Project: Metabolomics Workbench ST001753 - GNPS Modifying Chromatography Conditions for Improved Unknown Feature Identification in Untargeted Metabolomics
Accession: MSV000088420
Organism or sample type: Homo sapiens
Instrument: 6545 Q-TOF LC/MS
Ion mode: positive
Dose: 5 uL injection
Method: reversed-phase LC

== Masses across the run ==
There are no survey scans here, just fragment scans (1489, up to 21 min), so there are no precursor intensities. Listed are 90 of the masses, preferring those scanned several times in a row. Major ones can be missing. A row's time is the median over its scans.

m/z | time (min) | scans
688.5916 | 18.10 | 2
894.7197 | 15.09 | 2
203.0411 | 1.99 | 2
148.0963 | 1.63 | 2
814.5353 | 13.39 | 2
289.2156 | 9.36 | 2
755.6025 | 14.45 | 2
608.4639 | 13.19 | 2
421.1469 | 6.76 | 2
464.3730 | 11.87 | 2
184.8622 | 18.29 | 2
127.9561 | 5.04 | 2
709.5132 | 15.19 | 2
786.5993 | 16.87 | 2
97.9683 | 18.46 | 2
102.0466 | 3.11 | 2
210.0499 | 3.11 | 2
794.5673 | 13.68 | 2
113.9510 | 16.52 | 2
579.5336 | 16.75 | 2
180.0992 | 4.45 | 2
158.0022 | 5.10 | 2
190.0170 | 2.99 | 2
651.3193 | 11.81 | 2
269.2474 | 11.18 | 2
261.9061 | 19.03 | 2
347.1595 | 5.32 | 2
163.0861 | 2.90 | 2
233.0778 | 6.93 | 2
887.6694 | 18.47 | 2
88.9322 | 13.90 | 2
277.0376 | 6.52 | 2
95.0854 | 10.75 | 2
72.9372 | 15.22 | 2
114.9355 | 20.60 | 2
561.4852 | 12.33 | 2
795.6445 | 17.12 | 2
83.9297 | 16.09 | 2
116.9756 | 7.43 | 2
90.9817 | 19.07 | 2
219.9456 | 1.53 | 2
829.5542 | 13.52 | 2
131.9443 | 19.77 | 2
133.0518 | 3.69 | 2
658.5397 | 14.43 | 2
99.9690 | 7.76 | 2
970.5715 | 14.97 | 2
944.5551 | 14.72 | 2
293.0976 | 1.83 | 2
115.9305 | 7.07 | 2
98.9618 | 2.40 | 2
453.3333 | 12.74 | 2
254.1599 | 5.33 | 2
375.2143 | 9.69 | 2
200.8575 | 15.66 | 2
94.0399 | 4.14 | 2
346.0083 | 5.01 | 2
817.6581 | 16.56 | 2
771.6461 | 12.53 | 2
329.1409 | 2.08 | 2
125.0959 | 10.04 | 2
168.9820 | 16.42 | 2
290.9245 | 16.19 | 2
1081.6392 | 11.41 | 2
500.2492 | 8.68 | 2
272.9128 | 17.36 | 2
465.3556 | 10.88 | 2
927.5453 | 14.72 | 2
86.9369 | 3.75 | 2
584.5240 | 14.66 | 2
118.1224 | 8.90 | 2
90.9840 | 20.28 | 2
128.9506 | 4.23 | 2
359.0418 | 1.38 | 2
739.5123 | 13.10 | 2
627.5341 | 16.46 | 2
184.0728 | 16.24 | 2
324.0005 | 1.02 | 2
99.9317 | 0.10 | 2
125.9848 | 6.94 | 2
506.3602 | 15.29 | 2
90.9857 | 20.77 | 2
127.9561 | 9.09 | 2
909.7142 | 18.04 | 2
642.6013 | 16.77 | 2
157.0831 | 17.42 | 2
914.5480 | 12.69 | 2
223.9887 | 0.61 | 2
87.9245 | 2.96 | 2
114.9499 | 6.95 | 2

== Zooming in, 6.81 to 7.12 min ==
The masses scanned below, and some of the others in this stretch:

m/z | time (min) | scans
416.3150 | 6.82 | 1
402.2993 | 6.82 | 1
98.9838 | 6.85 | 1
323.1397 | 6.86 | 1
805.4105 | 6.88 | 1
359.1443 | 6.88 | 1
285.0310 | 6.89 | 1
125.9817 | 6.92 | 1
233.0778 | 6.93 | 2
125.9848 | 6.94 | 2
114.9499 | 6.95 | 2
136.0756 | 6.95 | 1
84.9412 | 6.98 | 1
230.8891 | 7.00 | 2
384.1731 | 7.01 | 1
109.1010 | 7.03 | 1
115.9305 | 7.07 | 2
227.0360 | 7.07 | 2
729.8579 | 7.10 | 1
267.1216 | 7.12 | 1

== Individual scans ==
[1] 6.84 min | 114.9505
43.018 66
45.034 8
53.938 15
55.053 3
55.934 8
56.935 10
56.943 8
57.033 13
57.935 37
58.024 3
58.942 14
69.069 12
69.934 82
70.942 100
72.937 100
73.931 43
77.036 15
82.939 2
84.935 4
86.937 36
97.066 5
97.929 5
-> Likely inorganic or metal-containing ion. Estimated probability 0.80.

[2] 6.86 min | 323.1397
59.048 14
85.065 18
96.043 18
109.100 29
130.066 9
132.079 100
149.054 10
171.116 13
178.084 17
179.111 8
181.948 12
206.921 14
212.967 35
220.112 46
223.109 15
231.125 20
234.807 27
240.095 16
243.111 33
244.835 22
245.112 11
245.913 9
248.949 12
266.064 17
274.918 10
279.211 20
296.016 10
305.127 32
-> Best ion formula, uncertain: C19H19N2O3+.

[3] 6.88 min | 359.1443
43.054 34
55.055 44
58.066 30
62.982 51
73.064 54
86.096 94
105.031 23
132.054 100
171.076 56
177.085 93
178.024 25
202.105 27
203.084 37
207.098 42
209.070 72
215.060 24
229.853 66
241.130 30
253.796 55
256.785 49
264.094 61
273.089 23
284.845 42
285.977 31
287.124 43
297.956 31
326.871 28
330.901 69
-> Fragments with one fitting formula: 86.096 C5H12N+, 58.066 C3H8N+, 55.055 C4H7+, 43.054 C3H7+. Often a marker: 86.096 (leucine or isoleucine immonium); isomers are possible.

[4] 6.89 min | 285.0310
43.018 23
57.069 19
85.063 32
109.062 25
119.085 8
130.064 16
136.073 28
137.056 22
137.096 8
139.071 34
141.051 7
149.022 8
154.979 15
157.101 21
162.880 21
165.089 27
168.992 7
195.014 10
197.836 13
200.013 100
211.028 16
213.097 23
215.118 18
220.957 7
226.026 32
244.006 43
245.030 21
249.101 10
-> Fragments with one fitting formula: 57.069 C4H9+, 43.018 C2H3O+.

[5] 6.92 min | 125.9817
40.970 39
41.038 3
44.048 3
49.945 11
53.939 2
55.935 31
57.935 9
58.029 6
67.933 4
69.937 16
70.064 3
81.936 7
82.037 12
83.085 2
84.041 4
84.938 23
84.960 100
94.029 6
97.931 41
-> Likely inorganic or metal-containing ion. Estimated probability 0.80.

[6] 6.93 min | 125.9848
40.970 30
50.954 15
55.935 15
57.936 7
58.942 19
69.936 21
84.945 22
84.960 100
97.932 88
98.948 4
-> Likely inorganic or metal-containing ion. Estimated probability 0.80.

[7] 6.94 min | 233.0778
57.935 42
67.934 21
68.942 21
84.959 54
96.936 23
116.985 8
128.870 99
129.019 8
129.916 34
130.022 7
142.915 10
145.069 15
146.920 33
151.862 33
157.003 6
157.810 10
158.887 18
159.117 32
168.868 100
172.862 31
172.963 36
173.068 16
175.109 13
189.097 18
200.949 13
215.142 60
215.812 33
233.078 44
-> Fragments with one fitting formula: 129.019 C5H5O4+.

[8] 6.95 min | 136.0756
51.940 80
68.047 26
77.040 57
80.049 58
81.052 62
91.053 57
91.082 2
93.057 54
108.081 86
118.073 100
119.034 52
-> The ion is C8H10NO+.

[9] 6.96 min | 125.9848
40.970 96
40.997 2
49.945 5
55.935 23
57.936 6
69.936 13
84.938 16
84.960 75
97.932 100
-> Likely inorganic or metal-containing ion. Estimated probability 0.80.

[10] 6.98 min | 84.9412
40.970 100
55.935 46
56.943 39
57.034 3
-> Likely inorganic or metal-containing ion. Estimated probability 0.80.

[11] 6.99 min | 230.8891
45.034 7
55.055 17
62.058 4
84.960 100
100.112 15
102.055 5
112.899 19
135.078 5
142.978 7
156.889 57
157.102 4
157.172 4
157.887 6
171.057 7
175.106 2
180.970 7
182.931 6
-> Likely inorganic or metal-containing ion. Estimated probability 0.80.

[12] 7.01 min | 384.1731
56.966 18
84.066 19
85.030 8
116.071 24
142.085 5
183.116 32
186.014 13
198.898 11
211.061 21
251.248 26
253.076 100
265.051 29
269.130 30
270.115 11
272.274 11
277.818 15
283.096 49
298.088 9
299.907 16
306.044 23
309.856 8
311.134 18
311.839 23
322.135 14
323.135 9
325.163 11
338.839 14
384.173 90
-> Best ion formula, uncertain: C21H26N3O2S+. Some main peaks are unassigned, so the spectrum may be mixed.

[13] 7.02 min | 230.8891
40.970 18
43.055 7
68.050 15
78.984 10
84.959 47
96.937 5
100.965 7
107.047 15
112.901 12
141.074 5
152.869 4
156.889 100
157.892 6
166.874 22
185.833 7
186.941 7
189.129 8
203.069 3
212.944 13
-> Likely inorganic or metal-containing ion. A better scan would help confirm this. Estimated probability 0.78.

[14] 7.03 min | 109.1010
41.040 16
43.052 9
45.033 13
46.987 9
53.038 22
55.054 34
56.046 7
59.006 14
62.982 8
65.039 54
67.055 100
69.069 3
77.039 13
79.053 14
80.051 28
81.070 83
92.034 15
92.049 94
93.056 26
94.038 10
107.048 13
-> Best ion formula, uncertain: C8H13+. May be an in-source fragment. Estimated probability 0.71.
Peak assignments:
- m/z 41.040 C3H5+ loss of C5H8
- m/z 53.038 C4H5+ loss of C4H8
- m/z 55.054 C4H7+ loss of C4H6
- m/z 65.039 C5H5+ loss of C3H8
- m/z 67.055 C5H7+ loss of C3H6
- m/z 79.053 C6H7+ loss of C2H6
- m/z 81.070 C6H9+ loss of C2H4

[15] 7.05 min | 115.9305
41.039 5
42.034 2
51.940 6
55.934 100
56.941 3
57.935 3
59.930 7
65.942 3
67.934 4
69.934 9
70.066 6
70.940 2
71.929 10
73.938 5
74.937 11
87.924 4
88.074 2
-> Likely inorganic or metal-containing ion. Estimated probability 0.80.

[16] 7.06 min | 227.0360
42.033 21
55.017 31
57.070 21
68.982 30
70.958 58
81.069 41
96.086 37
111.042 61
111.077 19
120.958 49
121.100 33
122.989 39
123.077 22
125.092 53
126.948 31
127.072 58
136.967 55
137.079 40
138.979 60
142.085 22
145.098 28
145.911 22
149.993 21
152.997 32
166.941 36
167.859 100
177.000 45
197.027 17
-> Fragments with one fitting formula: 57.070 C4H9+, 55.017 C3H3O+.

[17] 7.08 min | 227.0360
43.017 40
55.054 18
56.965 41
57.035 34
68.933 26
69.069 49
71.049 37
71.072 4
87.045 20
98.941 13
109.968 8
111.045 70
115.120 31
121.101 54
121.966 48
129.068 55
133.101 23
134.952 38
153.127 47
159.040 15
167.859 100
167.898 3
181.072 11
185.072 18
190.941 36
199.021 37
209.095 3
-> Fragments with one fitting formula: 69.069 C5H9+, 55.054 C4H7+, 43.017 C2H3O+.

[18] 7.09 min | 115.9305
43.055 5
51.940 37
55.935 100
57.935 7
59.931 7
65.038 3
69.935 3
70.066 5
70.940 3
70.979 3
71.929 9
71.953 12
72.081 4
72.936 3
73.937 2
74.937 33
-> Likely inorganic or metal-containing ion. Estimated probability 0.80.

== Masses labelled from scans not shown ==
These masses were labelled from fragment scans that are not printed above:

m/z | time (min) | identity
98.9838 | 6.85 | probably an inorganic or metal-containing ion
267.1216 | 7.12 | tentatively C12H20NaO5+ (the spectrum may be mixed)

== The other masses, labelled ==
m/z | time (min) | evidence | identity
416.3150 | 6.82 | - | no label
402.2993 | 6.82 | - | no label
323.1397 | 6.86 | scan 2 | tentatively C19H19N2O3+
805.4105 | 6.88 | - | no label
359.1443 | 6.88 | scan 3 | no label
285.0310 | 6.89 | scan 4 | no label
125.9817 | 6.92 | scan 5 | probably an inorganic or metal-containing ion
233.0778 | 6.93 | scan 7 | no label
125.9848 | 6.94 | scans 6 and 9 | probably an inorganic or metal-containing ion
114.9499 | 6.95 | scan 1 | probably an inorganic or metal-containing ion
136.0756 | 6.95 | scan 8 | probably C8H10NO+
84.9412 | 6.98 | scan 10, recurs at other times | probably an inorganic or metal-containing ion (perhaps background, or a peak's tail)
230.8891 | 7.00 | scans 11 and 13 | probably an inorganic or metal-containing ion
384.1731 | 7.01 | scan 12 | tentatively C21H26N3O2S+ (the spectrum may be mixed)
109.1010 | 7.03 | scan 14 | tentatively C8H13+
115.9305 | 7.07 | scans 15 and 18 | probably an inorganic or metal-containing ion
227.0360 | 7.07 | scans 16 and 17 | no label
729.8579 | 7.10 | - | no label